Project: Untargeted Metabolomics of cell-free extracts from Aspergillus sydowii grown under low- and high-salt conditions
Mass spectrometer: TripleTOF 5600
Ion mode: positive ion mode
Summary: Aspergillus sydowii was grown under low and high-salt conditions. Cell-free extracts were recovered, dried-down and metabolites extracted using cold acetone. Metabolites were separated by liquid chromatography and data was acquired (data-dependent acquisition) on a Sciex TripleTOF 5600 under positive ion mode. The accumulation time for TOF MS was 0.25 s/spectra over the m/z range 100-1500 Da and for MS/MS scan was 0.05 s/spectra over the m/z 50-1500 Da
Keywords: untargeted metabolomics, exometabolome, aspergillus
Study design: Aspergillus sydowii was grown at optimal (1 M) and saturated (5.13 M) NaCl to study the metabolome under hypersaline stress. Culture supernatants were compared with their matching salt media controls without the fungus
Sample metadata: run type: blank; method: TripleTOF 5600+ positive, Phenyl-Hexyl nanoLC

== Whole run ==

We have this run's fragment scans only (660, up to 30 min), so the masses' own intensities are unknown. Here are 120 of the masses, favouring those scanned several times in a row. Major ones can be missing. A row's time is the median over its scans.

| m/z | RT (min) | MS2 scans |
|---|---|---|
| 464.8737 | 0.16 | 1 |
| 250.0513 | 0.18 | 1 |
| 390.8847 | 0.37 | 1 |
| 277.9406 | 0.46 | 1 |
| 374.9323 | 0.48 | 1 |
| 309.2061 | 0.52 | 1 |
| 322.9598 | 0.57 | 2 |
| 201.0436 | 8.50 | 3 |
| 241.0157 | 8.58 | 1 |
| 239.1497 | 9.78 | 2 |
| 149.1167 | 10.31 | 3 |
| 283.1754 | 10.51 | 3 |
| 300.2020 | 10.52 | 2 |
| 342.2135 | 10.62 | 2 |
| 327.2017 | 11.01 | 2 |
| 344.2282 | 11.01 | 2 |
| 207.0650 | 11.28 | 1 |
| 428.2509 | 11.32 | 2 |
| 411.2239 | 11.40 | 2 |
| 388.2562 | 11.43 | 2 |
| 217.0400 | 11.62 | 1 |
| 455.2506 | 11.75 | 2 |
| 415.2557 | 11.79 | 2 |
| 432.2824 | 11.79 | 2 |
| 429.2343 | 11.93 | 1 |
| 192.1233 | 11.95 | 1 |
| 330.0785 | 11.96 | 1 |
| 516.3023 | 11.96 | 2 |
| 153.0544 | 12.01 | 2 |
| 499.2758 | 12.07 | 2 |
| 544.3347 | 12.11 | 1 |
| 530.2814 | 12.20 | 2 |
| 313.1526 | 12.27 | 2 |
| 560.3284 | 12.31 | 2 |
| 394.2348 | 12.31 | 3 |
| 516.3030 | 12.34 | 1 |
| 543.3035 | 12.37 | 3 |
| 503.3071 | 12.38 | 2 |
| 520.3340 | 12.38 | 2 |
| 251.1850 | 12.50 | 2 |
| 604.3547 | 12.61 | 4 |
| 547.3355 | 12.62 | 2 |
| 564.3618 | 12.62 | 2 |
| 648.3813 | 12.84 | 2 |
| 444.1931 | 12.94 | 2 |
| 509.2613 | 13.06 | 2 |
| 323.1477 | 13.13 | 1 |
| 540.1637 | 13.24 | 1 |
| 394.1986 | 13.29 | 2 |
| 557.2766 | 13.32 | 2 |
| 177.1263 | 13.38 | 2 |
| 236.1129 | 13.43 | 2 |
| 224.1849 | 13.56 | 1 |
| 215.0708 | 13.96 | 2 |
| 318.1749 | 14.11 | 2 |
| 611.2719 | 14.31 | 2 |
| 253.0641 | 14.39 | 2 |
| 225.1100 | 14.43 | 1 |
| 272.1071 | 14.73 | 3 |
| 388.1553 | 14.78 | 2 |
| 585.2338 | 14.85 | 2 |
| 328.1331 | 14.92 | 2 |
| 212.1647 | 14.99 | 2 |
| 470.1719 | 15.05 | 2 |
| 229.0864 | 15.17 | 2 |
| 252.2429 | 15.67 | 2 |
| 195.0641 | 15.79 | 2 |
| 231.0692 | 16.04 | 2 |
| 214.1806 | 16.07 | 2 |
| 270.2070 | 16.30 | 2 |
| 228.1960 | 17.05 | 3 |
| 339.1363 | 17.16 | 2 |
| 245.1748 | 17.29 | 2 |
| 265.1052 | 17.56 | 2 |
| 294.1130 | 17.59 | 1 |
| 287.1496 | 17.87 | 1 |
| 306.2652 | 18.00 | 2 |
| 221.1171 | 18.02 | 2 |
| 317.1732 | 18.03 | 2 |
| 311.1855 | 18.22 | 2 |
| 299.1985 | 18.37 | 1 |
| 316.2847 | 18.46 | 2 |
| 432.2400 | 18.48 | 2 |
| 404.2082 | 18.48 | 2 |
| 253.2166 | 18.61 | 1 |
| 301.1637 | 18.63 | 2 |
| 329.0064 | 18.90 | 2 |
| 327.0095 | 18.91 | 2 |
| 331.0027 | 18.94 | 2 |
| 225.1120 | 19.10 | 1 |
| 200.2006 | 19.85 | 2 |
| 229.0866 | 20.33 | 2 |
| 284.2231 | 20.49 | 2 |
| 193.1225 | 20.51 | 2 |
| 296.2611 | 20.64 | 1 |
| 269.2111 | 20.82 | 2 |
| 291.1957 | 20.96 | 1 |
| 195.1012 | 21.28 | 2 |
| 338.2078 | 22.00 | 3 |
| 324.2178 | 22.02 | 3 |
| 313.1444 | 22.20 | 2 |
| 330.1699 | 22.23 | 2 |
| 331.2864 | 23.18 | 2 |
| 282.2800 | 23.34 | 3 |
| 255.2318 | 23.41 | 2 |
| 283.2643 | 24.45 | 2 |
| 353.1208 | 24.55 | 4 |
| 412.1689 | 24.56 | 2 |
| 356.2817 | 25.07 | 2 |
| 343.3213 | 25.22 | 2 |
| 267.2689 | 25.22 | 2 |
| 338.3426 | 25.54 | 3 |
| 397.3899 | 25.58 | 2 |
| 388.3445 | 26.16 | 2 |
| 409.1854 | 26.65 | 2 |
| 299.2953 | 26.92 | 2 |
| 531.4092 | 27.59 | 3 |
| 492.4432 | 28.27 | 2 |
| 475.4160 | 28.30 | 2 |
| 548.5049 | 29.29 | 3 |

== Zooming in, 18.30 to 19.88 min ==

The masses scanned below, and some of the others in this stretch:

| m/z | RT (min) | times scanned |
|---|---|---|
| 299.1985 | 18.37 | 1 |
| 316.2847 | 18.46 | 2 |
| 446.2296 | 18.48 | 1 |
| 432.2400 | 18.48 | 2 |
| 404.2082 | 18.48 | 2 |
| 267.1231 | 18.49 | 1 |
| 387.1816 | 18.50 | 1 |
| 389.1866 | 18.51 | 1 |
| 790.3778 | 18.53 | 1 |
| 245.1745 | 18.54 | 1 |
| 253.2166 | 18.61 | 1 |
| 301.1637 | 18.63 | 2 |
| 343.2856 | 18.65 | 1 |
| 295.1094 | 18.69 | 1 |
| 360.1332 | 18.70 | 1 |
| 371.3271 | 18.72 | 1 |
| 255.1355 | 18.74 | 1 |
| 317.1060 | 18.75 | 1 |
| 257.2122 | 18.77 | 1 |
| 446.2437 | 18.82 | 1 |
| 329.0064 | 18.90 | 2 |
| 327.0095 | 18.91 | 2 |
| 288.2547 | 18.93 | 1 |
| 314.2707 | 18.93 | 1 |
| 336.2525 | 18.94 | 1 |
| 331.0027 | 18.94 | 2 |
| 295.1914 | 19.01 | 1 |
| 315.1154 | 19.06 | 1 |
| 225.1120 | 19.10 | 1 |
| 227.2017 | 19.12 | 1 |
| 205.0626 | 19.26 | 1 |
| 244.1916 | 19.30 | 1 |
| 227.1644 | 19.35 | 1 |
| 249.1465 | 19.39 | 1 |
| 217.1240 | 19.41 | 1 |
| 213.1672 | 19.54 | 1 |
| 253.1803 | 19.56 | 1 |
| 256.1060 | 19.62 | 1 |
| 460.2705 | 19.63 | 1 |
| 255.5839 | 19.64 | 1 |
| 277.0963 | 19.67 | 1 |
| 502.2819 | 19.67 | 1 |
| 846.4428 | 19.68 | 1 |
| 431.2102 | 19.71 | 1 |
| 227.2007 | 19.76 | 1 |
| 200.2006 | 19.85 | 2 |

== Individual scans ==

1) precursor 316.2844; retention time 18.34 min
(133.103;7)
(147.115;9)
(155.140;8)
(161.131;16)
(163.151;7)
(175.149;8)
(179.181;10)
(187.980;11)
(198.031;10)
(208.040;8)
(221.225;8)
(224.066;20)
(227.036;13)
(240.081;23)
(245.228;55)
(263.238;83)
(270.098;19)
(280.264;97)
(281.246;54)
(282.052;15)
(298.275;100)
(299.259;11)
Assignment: Ion formula probably C18H38NO3+. A better scan would help confirm this.
Structure candidates for C18H34O3 [M+NH4]+, most likely first:
FA 18:1+1O, CCCCCCCCC1OC1CCCCCCCC(=O)O 0.19
rosaprostol, CCCCCCC1CCC(O)C1CCCCCCC(=O)O 0.03
not listed 0.78

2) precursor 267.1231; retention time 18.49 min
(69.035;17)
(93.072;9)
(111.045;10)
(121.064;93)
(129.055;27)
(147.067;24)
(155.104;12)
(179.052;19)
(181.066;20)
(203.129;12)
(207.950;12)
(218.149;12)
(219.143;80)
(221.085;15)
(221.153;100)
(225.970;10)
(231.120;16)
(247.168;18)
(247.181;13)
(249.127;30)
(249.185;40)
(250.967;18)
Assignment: Ion formula C14H19O5+; adduct and structure open. A better scan would help confirm this.

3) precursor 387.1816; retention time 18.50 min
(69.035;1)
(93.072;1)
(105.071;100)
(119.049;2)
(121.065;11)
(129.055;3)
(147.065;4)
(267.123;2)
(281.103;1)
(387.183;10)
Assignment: Tentatively Cc1ccc(C2OC3COC(c4ccc(C)cc4)OC3C(C(O)CO)O2)cc1 (C22H26O6, [M+H]+).
Structure candidates for C22H26O6 [M+H]+, most likely first:
Cc1ccc(C2OC3COC(c4ccc(C)cc4)OC3C(C(O)CO)O2)cc1 0.50
Cc1ccc(C2OCC(C3OC(c4ccc(C)cc4)OC3C(O)CO)O2)cc1 0.05
Cc1ccc(C2OCC(C(O)C(O)C3COC(c4ccc(C)cc4)O3)O2)cc1 0.04
not listed 0.41

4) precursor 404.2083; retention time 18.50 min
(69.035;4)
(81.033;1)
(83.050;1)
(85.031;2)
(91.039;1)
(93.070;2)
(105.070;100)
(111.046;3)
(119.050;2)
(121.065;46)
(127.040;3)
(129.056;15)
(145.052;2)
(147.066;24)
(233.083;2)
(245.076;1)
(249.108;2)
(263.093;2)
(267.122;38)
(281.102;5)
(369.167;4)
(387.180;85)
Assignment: Comes out with scan 3, and together they fit one molecule, C22H26O6, as [M+H]+ there and [M+NH4]+ here. That would make the ion C22H30NO6+.
Structure candidates for C22H26O6 [M+NH4]+, most likely first:
Cc1ccc(C2OC3COC(c4ccc(C)cc4)OC3C(C(O)CO)O2)cc1 0.47
Cc1cccc(C2OC3COC(c4cccc(C)c4)OC3C(C(O)CO)O2)c1 0.06
Cc1ccccc1C1OC2COC(c3ccccc3C)OC2C(C(O)CO)O1 0.05
Cc1ccc(C2OCC(C3OC(c4ccc(C)cc4)OC3C(O)CO)O2)cc1 0.04
not listed 0.38

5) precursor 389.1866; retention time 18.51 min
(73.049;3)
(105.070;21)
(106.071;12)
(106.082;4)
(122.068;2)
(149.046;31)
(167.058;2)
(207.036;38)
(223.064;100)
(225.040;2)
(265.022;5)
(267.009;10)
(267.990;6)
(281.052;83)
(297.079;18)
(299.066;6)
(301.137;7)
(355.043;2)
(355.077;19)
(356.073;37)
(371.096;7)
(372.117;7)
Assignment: Ion formula probably C22H27O6+. What was isolated is the M+2 isotope of that ion.

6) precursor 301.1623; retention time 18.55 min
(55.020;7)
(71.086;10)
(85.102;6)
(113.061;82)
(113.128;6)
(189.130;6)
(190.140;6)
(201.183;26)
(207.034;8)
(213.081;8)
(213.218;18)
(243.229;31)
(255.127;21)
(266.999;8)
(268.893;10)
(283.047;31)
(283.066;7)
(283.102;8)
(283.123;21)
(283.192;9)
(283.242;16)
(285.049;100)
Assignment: Low-mass fragments fit 85.102 C6H13+, 71.086 C5H11+.

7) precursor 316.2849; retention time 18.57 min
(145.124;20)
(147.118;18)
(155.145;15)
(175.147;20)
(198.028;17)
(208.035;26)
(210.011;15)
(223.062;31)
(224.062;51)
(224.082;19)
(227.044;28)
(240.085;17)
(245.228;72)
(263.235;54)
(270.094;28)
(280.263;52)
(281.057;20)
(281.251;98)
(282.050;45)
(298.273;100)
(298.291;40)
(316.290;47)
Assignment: Ion formula C18H38NO3+; adduct and structure open.

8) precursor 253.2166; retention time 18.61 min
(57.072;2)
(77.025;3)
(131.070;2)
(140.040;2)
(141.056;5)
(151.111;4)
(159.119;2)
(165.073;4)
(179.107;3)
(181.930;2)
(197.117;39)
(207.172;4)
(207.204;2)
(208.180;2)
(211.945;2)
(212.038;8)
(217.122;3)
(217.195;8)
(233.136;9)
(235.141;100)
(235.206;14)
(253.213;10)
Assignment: Ion formula probably C16H29O2+. A better scan would help confirm this. Some main peaks are unassigned, so the spectrum may be mixed.

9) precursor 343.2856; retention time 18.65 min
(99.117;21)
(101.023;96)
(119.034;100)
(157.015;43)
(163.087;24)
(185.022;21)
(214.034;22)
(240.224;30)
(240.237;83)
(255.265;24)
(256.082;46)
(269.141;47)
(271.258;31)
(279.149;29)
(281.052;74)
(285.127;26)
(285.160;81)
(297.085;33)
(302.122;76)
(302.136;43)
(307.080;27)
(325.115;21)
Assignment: Fragments: 119.034 C4H7O4+, 101.023 C4H5O3+, 99.117 C7H15+. Ion formula probably C20H39O4+. Some main peaks are unassigned, so the spectrum may be mixed.

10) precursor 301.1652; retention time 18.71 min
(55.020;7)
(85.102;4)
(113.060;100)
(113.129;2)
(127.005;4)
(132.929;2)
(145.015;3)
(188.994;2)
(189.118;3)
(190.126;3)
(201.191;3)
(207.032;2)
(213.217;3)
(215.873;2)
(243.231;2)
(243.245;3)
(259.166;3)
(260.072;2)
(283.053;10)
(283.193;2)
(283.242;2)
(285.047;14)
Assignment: Ion formula probably C15H25O6+.
Structure candidates for C15H24O6 [M+H]+, most likely first:
2-[2-(2-prop-2-enoyloxypropoxy)propoxy]propyl prop-2-enoate, C=CC(=O)OCC(C)OCC(C)OCC(C)OC(=O)C=C 0.38
C=CC(=O)OC(C)COCC(C)OCC(C)OC(=O)C=C 0.07
not listed 0.55

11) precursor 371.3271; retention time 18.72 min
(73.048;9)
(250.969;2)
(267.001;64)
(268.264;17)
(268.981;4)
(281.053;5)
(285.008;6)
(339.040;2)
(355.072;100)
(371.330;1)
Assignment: Reads as siloxane background ion.

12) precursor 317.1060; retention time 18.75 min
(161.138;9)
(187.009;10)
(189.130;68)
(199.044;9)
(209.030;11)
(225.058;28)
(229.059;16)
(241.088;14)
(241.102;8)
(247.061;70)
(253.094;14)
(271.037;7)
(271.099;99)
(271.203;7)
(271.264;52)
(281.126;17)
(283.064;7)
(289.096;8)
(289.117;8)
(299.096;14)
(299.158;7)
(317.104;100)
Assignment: Neutral losses: H2O to 299.096, CH2O2 to 271.099.

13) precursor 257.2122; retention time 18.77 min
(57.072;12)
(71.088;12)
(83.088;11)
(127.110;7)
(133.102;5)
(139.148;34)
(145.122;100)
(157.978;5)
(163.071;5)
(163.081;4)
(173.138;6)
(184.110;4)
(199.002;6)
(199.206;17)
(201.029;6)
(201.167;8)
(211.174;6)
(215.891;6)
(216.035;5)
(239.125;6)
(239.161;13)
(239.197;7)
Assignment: Fragments: 199.206 C13H27O+, 145.122 C8H17O2+, 139.148 C10H19+, 133.102 C10H13+. C15H29O3+; most likely C15H28O3 as [M+H]+. No structure assigned.

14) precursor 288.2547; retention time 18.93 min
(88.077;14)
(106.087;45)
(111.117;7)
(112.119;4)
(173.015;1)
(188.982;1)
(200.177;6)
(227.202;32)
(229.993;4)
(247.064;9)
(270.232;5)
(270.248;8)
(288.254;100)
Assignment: Lauryl diethanolamide, CCCCCCCCCCCC(=O)N(CCO)CCO or a close isomer (C16H33NO3, [M+H]+). Likely class: Fatty Acyls.
Structure candidates for C16H33NO3 [M+H]+, most likely first:
Lauryl diethanolamide, CCCCCCCCCCCC(=O)N(CCO)CCO 0.15
not listed 0.85

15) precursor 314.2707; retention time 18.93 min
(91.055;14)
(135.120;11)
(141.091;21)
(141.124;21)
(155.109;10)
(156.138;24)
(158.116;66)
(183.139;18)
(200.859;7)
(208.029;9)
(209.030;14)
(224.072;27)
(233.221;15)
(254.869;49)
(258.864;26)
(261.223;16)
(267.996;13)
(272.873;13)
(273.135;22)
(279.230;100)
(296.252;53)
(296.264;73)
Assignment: Ion formula probably C18H36NO3+.

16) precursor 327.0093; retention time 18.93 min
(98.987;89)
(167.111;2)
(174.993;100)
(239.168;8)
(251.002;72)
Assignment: Ion formula probably C9H19Cl3O4P+.

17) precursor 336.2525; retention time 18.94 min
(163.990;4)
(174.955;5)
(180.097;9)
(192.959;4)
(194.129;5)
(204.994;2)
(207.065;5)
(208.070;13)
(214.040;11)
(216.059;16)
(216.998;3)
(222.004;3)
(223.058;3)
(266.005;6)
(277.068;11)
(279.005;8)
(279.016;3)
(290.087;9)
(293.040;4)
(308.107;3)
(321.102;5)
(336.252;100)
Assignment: Ion formula probably C18H35NNaO3+. Another ion of the same compound would help confirm this.

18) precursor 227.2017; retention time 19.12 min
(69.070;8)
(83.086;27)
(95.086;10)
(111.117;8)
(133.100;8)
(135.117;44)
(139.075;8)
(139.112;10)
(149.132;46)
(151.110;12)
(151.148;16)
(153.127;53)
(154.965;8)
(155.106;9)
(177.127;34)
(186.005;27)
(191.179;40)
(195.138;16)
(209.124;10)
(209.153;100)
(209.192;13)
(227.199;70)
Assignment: Neutral losses: H2O to 209.192. Low-mass fragments fit 111.117 C8H15+, 95.086 C7H11+, 83.086 C6H11+, 69.070 C5H9+.

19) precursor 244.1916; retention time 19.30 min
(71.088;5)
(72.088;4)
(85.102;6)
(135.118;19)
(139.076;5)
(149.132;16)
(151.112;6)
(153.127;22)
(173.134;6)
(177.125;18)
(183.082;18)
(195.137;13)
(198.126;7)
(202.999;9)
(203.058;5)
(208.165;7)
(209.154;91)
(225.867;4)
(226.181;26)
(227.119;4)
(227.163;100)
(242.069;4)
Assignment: Ion formula C13H26NO3+; adduct and structure open. Another ion of the same compound would help confirm this.

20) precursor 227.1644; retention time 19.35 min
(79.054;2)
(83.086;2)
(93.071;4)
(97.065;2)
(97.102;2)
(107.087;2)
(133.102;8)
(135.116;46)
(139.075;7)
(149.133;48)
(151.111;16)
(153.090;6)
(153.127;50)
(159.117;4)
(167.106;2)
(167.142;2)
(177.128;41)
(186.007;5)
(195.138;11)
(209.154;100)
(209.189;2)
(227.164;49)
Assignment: Ion formula C13H23O3+; adduct and structure open.

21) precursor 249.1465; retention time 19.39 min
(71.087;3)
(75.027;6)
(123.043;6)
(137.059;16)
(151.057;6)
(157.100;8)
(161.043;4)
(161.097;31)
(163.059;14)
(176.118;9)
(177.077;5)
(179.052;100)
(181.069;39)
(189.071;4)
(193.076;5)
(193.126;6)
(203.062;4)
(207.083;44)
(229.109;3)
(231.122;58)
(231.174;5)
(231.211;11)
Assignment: Ion formula C13H22NaO3+; adduct and structure open. Another ion of the same compound would help confirm this.

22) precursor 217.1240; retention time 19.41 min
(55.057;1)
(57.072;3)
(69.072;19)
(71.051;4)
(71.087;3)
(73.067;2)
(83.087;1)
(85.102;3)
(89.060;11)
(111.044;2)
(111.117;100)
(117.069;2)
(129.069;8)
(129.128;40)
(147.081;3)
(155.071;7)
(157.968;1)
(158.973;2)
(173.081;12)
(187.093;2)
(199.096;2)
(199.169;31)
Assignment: Low-mass fragments fit 111.117 C8H15+, 69.072 C5H9+.

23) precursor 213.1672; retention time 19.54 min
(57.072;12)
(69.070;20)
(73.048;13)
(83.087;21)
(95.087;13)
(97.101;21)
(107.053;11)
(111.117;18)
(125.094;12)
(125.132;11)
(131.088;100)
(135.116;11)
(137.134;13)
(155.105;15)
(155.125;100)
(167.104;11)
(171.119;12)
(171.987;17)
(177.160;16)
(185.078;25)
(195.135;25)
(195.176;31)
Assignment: Neutral losses: C3H6 to 171.119. Low-mass fragments fit 137.134 C10H17+, 111.117 C8H15+, 97.101 C7H13+, 83.087 C6H11+, 69.070 C5H9+.

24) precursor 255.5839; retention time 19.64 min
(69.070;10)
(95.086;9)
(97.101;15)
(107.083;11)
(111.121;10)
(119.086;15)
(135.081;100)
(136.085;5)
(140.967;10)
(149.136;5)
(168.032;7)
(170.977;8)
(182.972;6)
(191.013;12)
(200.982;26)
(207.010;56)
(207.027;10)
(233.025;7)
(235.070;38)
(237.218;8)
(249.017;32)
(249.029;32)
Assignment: Not annotated.

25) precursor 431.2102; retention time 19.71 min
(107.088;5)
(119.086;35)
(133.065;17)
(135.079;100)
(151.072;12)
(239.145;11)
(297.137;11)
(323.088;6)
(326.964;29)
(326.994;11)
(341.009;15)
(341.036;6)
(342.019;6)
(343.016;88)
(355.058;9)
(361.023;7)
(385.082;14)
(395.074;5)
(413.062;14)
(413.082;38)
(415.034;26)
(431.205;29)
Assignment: Ion formula probably C24H31O7+. A better scan would help confirm this.

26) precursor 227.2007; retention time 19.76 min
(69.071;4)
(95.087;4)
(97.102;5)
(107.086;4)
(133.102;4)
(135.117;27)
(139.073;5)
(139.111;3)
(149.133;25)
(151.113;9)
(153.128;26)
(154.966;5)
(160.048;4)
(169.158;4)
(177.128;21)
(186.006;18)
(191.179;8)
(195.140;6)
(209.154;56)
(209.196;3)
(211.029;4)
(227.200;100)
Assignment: Fragments: 191.179 C14H23+, 153.128 C10H17O+, 149.133 C11H17+. C14H27O2+; most likely C14H26O2 as [M+H]+. No structure assigned.

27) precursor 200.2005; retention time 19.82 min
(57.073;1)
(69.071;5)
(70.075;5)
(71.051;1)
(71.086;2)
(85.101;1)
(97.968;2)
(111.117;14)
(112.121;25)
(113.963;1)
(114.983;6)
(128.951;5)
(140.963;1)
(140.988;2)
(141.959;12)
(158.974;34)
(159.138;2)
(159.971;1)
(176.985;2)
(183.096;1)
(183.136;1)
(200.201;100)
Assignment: Low-mass fragments fit 111.117 C8H15+, 69.071 C5H9+.

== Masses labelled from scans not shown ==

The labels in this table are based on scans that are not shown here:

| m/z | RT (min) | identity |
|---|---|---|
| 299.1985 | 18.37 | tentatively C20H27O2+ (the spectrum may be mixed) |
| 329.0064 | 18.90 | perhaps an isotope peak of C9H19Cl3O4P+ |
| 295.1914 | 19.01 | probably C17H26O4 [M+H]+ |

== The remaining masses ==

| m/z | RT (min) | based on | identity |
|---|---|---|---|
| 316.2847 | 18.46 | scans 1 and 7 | tentatively C18H38NO3+ |
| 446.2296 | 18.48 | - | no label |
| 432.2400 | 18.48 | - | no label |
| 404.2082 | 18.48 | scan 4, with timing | probably [M+NH4]+ of the molecule that gives 387.1816 (C22H26O6) |
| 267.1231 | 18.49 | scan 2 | probably C14H19O5+ |
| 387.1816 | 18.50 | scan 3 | tentatively Cc1ccc(C2OC3COC(c4ccc(C)cc4)OC3C(C(O)CO)O2)cc1, C22H26O6 [M+H]+ |
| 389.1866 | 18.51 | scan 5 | perhaps an isotope peak of C22H27O6+ |
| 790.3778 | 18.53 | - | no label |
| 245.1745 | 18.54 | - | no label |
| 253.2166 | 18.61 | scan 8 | tentatively C16H29O2+ (the spectrum may be mixed) |
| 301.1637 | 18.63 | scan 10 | tentatively C15H25O6+ |
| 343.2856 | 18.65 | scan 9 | tentatively C20H39O4+ (the spectrum may be mixed) |
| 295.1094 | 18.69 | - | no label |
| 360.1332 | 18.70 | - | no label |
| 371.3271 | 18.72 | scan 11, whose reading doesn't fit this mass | no label |
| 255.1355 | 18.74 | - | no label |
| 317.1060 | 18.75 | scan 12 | no label |
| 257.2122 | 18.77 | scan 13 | probably C15H28O3 [M+H]+ |
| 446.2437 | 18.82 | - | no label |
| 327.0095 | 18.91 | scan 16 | tentatively C9H19Cl3O4P+ |
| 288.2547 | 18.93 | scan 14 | Lauryl diethanolamide or an isomer, C16H33NO3 [M+H]+, usually a lab contaminant |
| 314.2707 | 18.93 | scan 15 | tentatively C18H36NO3+ |
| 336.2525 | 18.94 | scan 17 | tentatively C18H35NNaO3+ |
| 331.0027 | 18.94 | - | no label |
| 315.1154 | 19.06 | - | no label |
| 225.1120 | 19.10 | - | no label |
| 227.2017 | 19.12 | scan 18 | no label |
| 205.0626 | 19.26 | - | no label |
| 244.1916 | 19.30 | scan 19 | probably C13H26NO3+ |
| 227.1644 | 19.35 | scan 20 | C13H23O3+ |
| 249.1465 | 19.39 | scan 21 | probably C13H22NaO3+ |
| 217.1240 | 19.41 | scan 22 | no label |
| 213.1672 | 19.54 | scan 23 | no label |
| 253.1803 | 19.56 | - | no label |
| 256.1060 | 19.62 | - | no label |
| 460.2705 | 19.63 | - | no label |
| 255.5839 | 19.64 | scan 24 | no label |
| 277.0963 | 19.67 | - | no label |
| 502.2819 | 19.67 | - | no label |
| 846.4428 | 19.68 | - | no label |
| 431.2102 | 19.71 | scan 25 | tentatively C24H31O7+ |
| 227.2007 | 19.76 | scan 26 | probably C14H26O2 [M+H]+ |
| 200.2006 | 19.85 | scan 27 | no label |

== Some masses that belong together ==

- At 18.50 min, 2 masses probably come from one molecule, tentatively Cc1ccc(C2OC3COC(c4ccc(C)cc4)OC3C(C(O)CO)O2)cc1 (C22H26O6): 387.1816 [M+H]+ and 404.2082 [M+NH4]+.